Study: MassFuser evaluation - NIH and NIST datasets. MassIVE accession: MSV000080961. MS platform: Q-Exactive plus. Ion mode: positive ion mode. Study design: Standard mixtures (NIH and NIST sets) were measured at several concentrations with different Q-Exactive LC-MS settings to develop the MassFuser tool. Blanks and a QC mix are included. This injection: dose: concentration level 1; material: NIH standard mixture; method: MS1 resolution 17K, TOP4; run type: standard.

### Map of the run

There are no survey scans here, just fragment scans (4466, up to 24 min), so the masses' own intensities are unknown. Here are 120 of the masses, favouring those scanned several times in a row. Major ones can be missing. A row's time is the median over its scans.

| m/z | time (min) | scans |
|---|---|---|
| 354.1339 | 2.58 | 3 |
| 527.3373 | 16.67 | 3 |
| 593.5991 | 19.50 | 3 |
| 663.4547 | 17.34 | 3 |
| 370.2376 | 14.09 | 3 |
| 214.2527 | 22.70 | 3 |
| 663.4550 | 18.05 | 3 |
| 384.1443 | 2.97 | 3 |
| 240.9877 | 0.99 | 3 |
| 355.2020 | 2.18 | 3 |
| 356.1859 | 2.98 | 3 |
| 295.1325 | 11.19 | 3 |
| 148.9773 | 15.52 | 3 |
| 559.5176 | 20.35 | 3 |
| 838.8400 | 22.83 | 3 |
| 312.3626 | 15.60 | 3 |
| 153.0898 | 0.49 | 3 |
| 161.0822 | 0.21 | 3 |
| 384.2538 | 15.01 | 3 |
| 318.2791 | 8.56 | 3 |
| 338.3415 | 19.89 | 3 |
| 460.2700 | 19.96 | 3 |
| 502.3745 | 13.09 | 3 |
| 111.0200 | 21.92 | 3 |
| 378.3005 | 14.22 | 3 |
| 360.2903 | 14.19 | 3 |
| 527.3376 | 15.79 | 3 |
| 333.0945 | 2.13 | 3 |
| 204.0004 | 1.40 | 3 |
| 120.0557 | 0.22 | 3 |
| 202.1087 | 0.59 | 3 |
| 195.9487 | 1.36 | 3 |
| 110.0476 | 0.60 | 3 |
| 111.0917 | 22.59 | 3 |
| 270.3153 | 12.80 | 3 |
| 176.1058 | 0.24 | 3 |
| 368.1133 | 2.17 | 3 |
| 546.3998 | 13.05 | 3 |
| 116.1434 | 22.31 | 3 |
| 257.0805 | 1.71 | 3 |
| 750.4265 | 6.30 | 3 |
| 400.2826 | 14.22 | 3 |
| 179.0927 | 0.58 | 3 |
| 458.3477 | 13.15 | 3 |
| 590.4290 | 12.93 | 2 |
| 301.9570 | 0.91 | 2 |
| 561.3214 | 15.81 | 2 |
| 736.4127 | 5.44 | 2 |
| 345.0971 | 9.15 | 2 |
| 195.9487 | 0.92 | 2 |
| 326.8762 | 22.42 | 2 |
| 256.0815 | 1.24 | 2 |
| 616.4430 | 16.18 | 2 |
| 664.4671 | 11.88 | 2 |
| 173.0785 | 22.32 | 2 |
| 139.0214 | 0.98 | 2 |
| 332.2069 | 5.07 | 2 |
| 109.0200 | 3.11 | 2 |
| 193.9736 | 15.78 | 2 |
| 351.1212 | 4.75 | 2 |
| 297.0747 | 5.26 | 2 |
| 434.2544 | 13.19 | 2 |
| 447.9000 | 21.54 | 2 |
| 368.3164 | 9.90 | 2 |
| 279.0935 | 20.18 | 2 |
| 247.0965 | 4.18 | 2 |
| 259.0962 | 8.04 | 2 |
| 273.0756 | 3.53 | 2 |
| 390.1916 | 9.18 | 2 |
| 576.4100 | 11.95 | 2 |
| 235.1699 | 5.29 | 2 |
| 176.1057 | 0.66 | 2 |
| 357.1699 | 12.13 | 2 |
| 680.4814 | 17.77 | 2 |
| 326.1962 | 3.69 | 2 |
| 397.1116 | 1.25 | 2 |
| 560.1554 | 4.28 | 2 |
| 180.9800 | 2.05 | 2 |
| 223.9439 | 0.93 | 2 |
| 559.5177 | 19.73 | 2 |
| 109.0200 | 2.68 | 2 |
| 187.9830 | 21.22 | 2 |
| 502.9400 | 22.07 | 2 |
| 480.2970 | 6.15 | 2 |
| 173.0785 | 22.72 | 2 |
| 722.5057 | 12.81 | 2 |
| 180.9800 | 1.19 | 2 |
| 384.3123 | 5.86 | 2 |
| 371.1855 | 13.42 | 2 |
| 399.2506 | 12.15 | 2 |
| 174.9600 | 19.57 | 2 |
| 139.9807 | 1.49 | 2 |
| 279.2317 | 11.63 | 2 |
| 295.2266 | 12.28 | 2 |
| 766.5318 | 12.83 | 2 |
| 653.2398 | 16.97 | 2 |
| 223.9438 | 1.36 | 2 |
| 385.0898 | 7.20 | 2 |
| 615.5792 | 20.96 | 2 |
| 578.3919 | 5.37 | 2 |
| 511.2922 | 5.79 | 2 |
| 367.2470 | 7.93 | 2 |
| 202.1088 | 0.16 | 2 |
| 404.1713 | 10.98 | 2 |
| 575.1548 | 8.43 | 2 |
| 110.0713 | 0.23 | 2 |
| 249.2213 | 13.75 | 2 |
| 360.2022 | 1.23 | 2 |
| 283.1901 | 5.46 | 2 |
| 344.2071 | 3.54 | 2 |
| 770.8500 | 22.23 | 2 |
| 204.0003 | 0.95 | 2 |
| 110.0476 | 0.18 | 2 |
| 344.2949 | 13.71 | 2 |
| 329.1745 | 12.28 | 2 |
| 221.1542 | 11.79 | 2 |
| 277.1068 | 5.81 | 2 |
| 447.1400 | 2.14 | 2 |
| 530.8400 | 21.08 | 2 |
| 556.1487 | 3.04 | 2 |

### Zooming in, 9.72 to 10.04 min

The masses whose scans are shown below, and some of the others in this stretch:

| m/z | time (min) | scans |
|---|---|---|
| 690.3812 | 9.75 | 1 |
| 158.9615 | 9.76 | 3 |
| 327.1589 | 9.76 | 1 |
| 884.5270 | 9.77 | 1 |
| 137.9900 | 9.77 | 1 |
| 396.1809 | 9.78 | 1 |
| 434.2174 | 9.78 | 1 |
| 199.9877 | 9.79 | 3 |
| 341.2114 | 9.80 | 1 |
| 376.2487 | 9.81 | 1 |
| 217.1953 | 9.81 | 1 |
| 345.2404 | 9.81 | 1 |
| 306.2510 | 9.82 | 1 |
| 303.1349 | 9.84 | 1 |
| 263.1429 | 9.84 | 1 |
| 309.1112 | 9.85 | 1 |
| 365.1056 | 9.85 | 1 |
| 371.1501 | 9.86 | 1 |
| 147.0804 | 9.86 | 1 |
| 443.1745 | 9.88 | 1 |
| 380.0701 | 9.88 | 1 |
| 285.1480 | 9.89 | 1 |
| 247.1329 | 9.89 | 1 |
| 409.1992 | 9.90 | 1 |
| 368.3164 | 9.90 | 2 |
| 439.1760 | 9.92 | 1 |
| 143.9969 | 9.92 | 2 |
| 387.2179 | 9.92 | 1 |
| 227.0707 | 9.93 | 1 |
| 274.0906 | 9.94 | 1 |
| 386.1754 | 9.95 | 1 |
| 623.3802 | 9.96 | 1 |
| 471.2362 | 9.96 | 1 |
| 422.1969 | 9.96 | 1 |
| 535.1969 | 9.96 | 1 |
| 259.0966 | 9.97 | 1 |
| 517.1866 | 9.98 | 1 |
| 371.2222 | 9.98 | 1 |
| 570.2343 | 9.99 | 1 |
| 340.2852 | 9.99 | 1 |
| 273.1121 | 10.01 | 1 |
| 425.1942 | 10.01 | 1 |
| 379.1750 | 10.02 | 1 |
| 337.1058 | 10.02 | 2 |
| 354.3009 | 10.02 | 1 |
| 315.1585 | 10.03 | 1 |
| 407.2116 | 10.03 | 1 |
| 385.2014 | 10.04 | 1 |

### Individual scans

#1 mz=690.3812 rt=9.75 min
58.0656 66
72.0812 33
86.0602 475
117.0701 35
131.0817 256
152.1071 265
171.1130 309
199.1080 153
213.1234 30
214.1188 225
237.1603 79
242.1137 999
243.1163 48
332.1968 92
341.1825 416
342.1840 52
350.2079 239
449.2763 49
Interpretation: Low-mass fragments fit 171.1130 C8H15N2O2+, 152.1071 C9H14NO+, 131.0817 C5H11N2O2+, 86.0602 C4H8NO+, 58.0656 C3H8N+. No confident formula. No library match.

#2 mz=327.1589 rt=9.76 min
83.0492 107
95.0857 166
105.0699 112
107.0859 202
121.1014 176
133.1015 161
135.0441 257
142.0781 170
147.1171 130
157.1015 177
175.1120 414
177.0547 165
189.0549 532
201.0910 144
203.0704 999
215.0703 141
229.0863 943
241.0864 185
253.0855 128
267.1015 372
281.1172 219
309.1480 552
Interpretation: The ion is C20H23O4+.
Peak assignments:
  83.0492: C5H7O+
  95.0857: C7H11+
  105.0699: C8H9+
  107.0859: C8H11+
  121.1014: C9H13+
  133.1015: C10H13+
  135.0441: C8H7O2+
  142.0781: C11H10+•
  147.1171: C11H15+
  157.1015: C12H13+
  175.1120: C12H15O+
  177.0547: C10H9O3+
  189.0549: C11H9O3+
  201.0910: C13H13O2+
  203.0704: C12H11O3+
  215.0703: C13H11O3+
  229.0863: C14H13O3+ loss of C6H10O
  241.0864: C15H13O3+ loss of C5H10O
  253.0855: C16H13O3+ loss of C4H10O
  267.1015: C17H15O3+ loss of C3H8O
  281.1172: C18H17O3+ loss of C2H6O
  309.1480: C20H21O3+ loss of H2O

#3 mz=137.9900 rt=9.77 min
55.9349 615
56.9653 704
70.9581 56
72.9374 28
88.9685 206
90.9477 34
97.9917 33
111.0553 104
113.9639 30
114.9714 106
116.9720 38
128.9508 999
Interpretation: Reads as inorganic or metal-containing ion.

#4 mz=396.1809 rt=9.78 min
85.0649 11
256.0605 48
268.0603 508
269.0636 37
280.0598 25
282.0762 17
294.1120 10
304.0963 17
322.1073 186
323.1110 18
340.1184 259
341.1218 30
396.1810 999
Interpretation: Ion C23H26NO5+, likely [M+H]+ of C23H25NO5; structure open. Likely class: Quinolines and derivatives.
Peak assignments:
  256.0605: C14H10NO4+
  268.0603: C15H10NO4+
  280.0598: C16H10NO4+
  322.1073: C19H16NO4+ loss of C4H10O
  340.1184: C19H18NO5+ loss of C4H8
  396.1810: precursor

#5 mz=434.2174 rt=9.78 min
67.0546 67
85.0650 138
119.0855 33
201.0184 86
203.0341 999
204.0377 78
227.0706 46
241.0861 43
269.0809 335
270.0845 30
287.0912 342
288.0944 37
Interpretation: Ion C23H32NO7+, likely [M+NH4]+ of C23H28O7; structure open. Likely class: Coumarins and derivatives.
Peak assignments:
  67.0546: C5H7+
  85.0650: C5H9O+
  203.0341: C11H7O4+
  227.0706: C14H11O3+
  241.0861: C15H13O3+
  287.0912: C16H15O5+
Candidates for C23H28O7 [M+NH4]+, with the chance of each:
  CCOC(C)(C)C(COc1c2occc2cc2ccc(=O)oc12)OC(=O)CC(C)C (in silico) 17%
  not listed 83%

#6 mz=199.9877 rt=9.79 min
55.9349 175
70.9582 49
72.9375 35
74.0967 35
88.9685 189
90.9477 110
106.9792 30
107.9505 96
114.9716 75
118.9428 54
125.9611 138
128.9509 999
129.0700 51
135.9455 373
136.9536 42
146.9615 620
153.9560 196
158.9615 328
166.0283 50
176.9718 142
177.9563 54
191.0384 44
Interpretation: Reads as inorganic or metal-containing ion.

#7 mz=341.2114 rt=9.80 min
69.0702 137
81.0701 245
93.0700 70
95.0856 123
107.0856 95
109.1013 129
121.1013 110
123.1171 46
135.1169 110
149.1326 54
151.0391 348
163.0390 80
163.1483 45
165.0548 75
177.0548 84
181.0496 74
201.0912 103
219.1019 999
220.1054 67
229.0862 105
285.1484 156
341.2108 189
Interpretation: The ion is C22H29O3+.
Peak assignments:
  69.0702: C5H9+
  81.0701: C6H9+
  93.0700: C7H9+
  95.0856: C7H11+
  107.0856: C8H11+
  109.1013: C8H13+
  121.1013: C9H13+
  123.1171: C9H15+
  135.1169: C10H15+
  149.1326: C11H17+
  151.0391: C8H7O3+
  163.0390: C9H7O3+
  163.1483: C12H19+
  165.0548: C9H9O3+
  177.0548: C10H9O3+
  201.0912: C13H13O2+
  219.1019: C13H15O3+
  229.0862: C14H13O3+
  285.1484: C18H21O3+ loss of C4H8
  341.2108: precursor

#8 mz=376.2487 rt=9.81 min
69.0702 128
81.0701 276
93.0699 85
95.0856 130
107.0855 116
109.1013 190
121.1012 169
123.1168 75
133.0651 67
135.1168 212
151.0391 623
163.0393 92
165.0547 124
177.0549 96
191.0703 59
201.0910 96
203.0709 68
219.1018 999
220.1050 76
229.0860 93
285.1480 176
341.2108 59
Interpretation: Tentative: 4-hydroxy-3-[(2E,6E)-4-hydroxy-3,7,11-trimethyldodeca-2,6,10-trienyl]benzoic acid (C22H30O4, [M+NH4]+), CC(C)=CCCC(C)=CCC(O)C(C)=CCc1cc(C(=O)O)ccc1O, or a close isomer. Compound class: Prenol lipids.
Peak assignments:
  81.0701: C6H9+
  93.0699: C7H9+
  95.0856: C7H11+
  107.0855: C8H11+
  109.1013: C8H13+
  121.1012: C9H13+
  123.1168: C9H15+
  133.0651: C9H9O+
  135.1168: C10H15+
  151.0391: C8H7O3+
  163.0393: C9H7O3+
  165.0547: C9H9O3+
  201.0910: C13H13O2+
  203.0709: C12H11O3+
  219.1018: C13H15O3+
  341.2108: C22H29O3+ loss of H2O + NH3

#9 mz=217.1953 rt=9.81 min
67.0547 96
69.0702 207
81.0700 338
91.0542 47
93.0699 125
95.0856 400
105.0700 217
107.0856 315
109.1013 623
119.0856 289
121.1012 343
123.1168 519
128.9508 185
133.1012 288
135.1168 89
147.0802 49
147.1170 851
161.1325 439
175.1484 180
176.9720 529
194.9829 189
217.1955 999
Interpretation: The ion is C16H25+.
Peak assignments:
  67.0547: C5H7+
  69.0702: C5H9+
  81.0700: C6H9+
  91.0542: C7H7+
  93.0699: C7H9+
  95.0856: C7H11+
  105.0700: C8H9+
  107.0856: C8H11+
  109.1013: C8H13+
  119.0856: C9H11+ loss of C7H14
  121.1012: C9H13+ loss of C7H12
  123.1168: C9H15+ loss of C7H10
  133.1012: C10H13+ loss of C6H12
  135.1168: C10H15+ loss of C6H10
  147.1170: C11H15+ loss of C5H10
  161.1325: C12H17+ loss of C4H8
  175.1484: C13H19+ loss of C3H6
  217.1955: precursor

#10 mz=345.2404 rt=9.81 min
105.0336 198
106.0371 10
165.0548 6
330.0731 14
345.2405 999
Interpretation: Ion C20H34NaO3+, likely [M+Na]+ of C20H34O3; structure open. This ion alone may not settle the call.
Peak assignments:
  105.0336: C7H5O+
  345.2405: precursor

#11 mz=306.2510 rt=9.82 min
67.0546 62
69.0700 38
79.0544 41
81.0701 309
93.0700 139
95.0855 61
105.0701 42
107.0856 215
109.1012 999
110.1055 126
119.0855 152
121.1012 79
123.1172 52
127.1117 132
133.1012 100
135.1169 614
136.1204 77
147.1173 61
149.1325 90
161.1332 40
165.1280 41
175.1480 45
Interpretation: Low-mass fragments fit 127.1117 C8H15O+, 123.1172 C9H15+, 109.1012 C8H13+, 95.0855 C7H11+, 93.0700 C7H9+, 81.0701 C6H9+, 67.0546 C5H7+. No confident formula. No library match.

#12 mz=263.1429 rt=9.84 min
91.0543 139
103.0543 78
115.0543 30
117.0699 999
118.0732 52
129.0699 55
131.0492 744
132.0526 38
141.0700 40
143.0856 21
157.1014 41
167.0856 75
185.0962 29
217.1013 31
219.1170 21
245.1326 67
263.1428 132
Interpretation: The ion is C19H19O+.
Peak assignments:
  91.0543: C7H7+
  103.0543: C8H7+
  117.0699: C9H9+
  129.0699: C10H9+
  131.0492: C9H7O+
  141.0700: C11H9+
  157.1014: C12H13+
  167.0856: C13H11+ loss of C6H8O
  245.1326: C19H17+ loss of H2O
  263.1428: precursor
Candidates, with the chance of each:
  O=C(C=Cc1ccccc1)CCC=Cc1ccccc1 as [M+H]+ (in silico) 15%
  5-hydroxy-1,7-diphenylhept-1-en-3-one, O=C(C=Cc1ccccc1)CC(O)CCc1ccccc1 as [M+H-H2O]+ 7%
  not listed 78%

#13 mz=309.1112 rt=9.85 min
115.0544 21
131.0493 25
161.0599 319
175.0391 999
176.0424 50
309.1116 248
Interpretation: Tentative composition C19H17O4+.
Peak assignments:
  161.0599: C10H9O2+
  175.0391: C10H7O3+
  309.1116: precursor
Candidates for C19H16O4 [M+H]+, with the chance of each:
  O-Methylpongamol, COC(=CC(=O)c1ccc2occc2c1OC)c1ccccc1 19%
  COc1ccc(C=CC(=O)c2ccc3occc3c2OC)cc1 (in silico) 11%
  not listed 70%

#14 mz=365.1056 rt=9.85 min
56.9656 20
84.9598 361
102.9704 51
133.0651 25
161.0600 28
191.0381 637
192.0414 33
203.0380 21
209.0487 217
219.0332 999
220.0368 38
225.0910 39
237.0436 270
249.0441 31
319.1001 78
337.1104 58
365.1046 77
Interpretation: Ranked ion formulas (unconfirmed): C15H23N2NaO3PS+, score 0.15. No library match.

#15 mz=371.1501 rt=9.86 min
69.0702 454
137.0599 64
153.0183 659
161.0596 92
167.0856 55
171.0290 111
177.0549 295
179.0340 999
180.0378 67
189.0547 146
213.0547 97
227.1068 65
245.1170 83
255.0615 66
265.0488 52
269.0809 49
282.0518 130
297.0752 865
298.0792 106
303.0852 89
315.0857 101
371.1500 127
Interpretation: [M+H]+ of C21H22O6. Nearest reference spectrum 5,7-dihydroxy-2-[4-hydroxy-3-methoxy-5-(3-methylbut-2-enyl)phenyl]-2,3-dihydrochromen-4-one, CC(C)=CCc1cc(C2CC(=O)c3c(O)cc(O)cc3O2)cc(OC)c1O; the fit is partial, so an isomer is as likely. (Phenylpropanoids and polyketides > Flavonoids).
Peak assignments:
  137.0599: C8H9O2+
  153.0183: C7H5O4+
  161.0596: C10H9O2+
  167.0856: C13H11+
  171.0290: C7H7O5+
  177.0549: C10H9O3+
  179.0340: C9H7O4+
  189.0547: C11H9O3+
  213.0547: C13H9O3+
  227.1068: C15H15O2+
  245.1170: C15H17O3+
  269.0809: C16H13O4+
  282.0518: C16H10O5+•
  297.0752: C17H13O5+ loss of C4H10O
  303.0852: C16H15O6+ loss of C5H8
  315.0857: C17H15O6+ loss of C4H8
  371.1500: precursor

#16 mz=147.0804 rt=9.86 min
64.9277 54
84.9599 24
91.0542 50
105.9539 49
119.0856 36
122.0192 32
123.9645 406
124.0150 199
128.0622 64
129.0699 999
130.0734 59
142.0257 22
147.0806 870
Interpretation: The ion is C10H11O+.
Peak assignments:
  91.0542: C7H7+ loss of C3H4O
  129.0699: C10H9+ loss of H2O
  147.0806: precursor
Candidates for C10H10O [M+H]+, with the chance of each:
  2-Tetralone, O=C1CCc2ccccc2C1 15%
  not listed 85%

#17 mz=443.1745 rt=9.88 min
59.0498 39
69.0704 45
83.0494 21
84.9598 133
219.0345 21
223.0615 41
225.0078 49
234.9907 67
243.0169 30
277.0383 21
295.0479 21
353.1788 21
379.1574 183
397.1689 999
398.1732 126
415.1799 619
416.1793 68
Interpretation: Precursor loses CO to 415.1799, CH2O2 to 397.1689, CH2O2 + H2O to 379.1574. No confident formula. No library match.

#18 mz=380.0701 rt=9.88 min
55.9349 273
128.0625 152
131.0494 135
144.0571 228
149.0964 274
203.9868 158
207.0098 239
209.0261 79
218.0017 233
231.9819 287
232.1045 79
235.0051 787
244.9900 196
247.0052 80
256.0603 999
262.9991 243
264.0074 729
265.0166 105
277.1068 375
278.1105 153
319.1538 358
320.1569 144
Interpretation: Low-mass fragments fit 149.0964 C10H13O+. Ranked ion formulas (unconfirmed): C19H14N3O4S+, score 0.41; C16H15FN3O5S+, score 0.16. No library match.

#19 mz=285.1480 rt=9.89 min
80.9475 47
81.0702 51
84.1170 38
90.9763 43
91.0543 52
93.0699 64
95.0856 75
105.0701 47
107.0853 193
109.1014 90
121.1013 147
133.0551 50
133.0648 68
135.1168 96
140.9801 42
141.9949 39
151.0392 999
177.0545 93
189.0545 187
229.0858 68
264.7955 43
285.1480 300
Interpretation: The ion is C18H21O3+.
Peak assignments:
  81.0702: C6H9+
  91.0543: C7H7+
  93.0699: C7H9+
  95.0856: C7H11+
  105.0701: C8H9+
  107.0853: C8H11+
  109.1014: C8H13+
  121.1013: C9H13+
  133.0648: C9H9O+
  135.1168: C10H15+
  151.0392: C8H7O3+
  177.0545: C10H9O3+
  189.0545: C11H9O3+ loss of C7H12
  229.0858: C14H13O3+ loss of C4H8
  285.1480: precursor

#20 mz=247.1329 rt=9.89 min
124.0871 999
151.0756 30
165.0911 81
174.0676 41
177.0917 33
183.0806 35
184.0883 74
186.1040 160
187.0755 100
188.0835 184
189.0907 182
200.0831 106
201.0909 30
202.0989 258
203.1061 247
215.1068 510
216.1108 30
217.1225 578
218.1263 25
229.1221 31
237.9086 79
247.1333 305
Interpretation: The ion is C15H19O3+.
Peak assignments:
  165.0911: C10H13O2+ loss of C5H6O
  186.1040: C13H14O+•
  187.0755: C12H11O2+ loss of C3H8O
  188.0835: C12H12O2+•
  189.0907: C12H13O2+ loss of C3H6O
  200.0831: C13H12O2+•
  202.0989: C13H14O2+•
  203.1061: C13H15O2+ loss of C2H4O
  215.1068: C14H15O2+ loss of CH4O
  217.1225: C14H17O2+ loss of CH2O
  247.1333: precursor

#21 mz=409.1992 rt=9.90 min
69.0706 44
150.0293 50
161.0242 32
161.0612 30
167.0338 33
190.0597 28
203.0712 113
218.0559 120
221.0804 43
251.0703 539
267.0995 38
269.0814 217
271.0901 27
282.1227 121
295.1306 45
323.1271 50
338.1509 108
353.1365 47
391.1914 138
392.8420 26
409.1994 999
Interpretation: Tentative composition C25H29O5+. A better scan would help confirm this.
Peak assignments:
  69.0706: C5H9+
  161.0242: C9H5O3+
  167.0338: C8H7O4+
  203.0712: C12H11O3+
  221.0804: C12H13O4+
  251.0703: C16H11O3+
  269.0814: C16H13O4+
  323.1271: C20H19O4+ loss of C5H10O
  338.1509: C21H22O4+•
  391.1914: C25H27O4+ loss of H2O
  409.1994: precursor

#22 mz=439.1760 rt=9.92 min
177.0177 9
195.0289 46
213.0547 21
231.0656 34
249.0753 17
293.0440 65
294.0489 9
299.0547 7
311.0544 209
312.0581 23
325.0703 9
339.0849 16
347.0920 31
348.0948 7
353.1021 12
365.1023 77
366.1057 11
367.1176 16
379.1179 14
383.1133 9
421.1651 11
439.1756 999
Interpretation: Ion C25H27O7+, likely [M+H]+ of C25H26O7; structure open. Likely class: Isoflavonoids.
Peak assignments:
  177.0177: C9H5O4+
  195.0289: C9H7O5+
  213.0547: C13H9O3+
  231.0656: C13H11O4+
  249.0753: C13H13O5+
  293.0440: C17H9O5+
  311.0544: C17H11O6+
  325.0703: C18H13O6+
  353.1021: C20H17O6+ loss of C5H10O
  365.1023: C21H17O6+ loss of C4H10O
  367.1176: C21H19O6+ loss of C4H8O
  379.1179: C22H19O6+ loss of C3H8O
  383.1133: C21H19O7+ loss of C4H8
  421.1651: C25H25O6+ loss of H2O
  439.1756: precursor

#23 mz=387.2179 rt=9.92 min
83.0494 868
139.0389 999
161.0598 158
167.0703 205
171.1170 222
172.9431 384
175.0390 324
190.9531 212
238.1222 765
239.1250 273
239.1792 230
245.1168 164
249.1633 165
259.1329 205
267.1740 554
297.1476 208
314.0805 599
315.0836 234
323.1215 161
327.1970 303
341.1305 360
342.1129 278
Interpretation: Ion C23H31O5+, likely [M+H]+ of C23H30O5; structure open.
Peak assignments:
  83.0494: C5H7O+
  139.0389: C7H7O3+
  161.0598: C10H9O2+
  167.0703: C9H11O3+
  171.1170: C13H15+
  175.0390: C10H7O3+
  239.1792: C18H23+
  245.1168: C15H17O3+
  249.1633: C19H21+
  259.1329: C16H19O3+
  267.1740: C19H23O+
  297.1476: C19H21O3+ loss of C4H10O2
  327.1970: C21H27O3+ loss of C2H4O2
Candidates for C23H30O5 [M+H]+, with the chance of each:
  Nordeoxyverrucosidin, COc1cc(=O)oc(C(C)=CC(C)=CC(C)=CC2(C)OC(C)C3(C)OC23)c1C 21%
  COc1cc(=O)oc(C=CC=CC=CC(C)=CC2(C)CC(C)(O)C(C)O2)c1C (in silico) 3%
  not listed 76%

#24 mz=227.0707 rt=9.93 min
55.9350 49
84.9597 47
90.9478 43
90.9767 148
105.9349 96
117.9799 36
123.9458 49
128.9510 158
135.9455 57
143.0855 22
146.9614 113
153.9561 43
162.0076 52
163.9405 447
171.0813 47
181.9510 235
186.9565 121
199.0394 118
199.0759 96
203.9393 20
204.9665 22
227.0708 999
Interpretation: Tentative composition C14H11O3+. Much of the strong signal is not assigned to this ion.

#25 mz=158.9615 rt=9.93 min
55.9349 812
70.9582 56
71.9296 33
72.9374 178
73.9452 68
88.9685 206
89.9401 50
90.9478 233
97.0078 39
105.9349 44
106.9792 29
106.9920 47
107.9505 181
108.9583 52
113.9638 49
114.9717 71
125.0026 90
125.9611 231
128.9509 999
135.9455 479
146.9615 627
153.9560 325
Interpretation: Reads as salt cluster ion.

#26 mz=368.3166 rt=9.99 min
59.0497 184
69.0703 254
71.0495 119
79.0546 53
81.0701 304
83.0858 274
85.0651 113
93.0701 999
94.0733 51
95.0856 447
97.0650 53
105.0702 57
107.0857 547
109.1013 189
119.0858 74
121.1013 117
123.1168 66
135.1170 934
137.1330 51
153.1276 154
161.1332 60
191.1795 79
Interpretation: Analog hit: FA 18:1;O | [M+CH3CN+H]+ | delta +28.0313 | +C2H4. (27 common, 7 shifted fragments) Formula C20H38O3, [M+CH3CN+H]+. The scaffold is a hypothesis.
Peak assignments:
  71.0495: C4H7O+
  79.0546: C6H7+
  81.0701: C6H9+
  83.0858: C6H11+
  85.0651: C5H9O+
  93.0701: C7H9+
  95.0856: C7H11+
  97.0650: C6H9O+
  105.0702: C8H9+
  107.0857: C8H11+
  109.1013: C8H13+
  119.0858: C9H11+
  121.1013: C9H13+
  123.1168: C9H15+
  135.1170: C10H15+
  137.1330: C10H17+
  153.1276: C10H17O+
  161.1332: C12H17+
  191.1795: C14H23+

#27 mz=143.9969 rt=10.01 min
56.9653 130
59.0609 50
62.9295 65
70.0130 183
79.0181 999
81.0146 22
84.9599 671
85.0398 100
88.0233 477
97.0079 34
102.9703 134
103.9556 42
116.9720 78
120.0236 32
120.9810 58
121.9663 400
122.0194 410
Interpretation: Low-mass fragments fit 79.0181 C5H3O+. No confident formula. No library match.

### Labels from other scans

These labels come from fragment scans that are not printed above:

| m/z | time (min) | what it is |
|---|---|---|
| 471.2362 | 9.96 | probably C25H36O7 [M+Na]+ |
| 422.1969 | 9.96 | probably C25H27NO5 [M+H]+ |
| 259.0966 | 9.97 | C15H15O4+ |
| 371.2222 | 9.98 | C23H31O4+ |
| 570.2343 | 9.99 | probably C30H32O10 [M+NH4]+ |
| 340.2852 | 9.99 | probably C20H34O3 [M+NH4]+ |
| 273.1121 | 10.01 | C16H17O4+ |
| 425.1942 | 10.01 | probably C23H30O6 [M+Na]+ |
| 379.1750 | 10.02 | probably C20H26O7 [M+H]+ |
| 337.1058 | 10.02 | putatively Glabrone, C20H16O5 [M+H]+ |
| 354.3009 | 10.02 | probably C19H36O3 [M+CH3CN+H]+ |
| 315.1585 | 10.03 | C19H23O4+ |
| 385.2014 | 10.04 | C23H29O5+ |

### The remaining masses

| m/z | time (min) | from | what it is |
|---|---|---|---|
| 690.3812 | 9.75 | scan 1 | unknown |
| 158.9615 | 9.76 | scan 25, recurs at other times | probably a salt cluster ion (perhaps background, or a peak's tail) |
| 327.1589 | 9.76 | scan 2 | C20H23O4+ |
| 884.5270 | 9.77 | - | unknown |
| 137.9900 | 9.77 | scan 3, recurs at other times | probably an inorganic or metal-containing ion (perhaps background, or a peak's tail) |
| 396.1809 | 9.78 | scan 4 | probably C23H25NO5 [M+H]+ |
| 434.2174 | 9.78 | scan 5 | probably C23H28O7 [M+NH4]+ |
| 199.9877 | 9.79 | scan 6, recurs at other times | probably an inorganic or metal-containing ion (perhaps background, or a peak's tail) |
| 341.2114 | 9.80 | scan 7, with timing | probably [M+H-H2O]+ of the molecule that gives 376.2487 (C22H30O4) |
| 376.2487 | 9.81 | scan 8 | tentatively 4-hydroxy-3-[(2E,6E)-4-hydroxy-3,7,11-trimethyldodeca-2,6,10-trienyl]benzoic acid or an isomer, C22H30O4 [M+NH4]+ |
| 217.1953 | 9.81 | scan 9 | C16H25+ |
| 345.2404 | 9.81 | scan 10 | probably C20H34O3 [M+Na]+ |
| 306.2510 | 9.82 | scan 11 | unknown |
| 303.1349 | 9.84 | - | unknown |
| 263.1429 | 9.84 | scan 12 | C19H19O+ |
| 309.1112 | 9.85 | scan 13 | tentatively C19H17O4+ |
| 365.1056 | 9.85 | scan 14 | unknown |
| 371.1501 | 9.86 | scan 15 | tentatively 5,7-dihydroxy-2-[4-hydroxy-3-methoxy-5-(3-methylbut-2-enyl)phenyl]-2,3-dihydrochromen-4-one or an isomer, C21H22O6 [M+H]+ |
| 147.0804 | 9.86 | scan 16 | C10H11O+ |
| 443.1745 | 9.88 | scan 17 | unknown |
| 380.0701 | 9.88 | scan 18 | unknown |
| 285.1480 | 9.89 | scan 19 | C18H21O3+ |
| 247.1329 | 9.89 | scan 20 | C15H19O3+ |
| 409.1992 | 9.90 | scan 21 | tentatively C25H29O5+ |
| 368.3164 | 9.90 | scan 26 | probably C20H38O3 [M+CH3CN+H]+ |
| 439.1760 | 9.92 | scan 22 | probably C25H26O7 [M+H]+ |
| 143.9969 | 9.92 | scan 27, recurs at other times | unknown (perhaps background, or a peak's tail) |
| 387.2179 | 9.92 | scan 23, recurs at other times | probably C23H30O5 [M+H]+ (perhaps background, or a peak's tail) |
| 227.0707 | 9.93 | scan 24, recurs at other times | tentatively C14H11O3+ (the spectrum may be mixed) (perhaps background, or a peak's tail) |
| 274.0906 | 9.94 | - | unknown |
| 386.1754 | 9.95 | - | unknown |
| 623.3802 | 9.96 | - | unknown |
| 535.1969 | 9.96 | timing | probably [M+H-H2O]+ of the molecule that gives 570.2343 (C30H32O10) |
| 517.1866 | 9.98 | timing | probably [M+H-2H2O]+ of the molecule that gives 570.2343 (C30H32O10) |
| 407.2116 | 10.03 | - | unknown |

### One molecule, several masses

- At 9.81 min, 2 masses probably come from one molecule, tentatively 4-hydroxy-3-[(2E,6E)-4-hydroxy-3,7,11-trimethyldodeca-2,6,10-trienyl]benzoic acid or an isomer (C22H30O4): 376.2487 [M+NH4]+ and 341.2114 [M+H-H2O]+.
- At 9.99 min, 3 masses probably come from one molecule, C30H32O10: 570.2343 [M+NH4]+, 535.1969 [M+H-H2O]+ and 517.1866 [M+H-2H2O]+.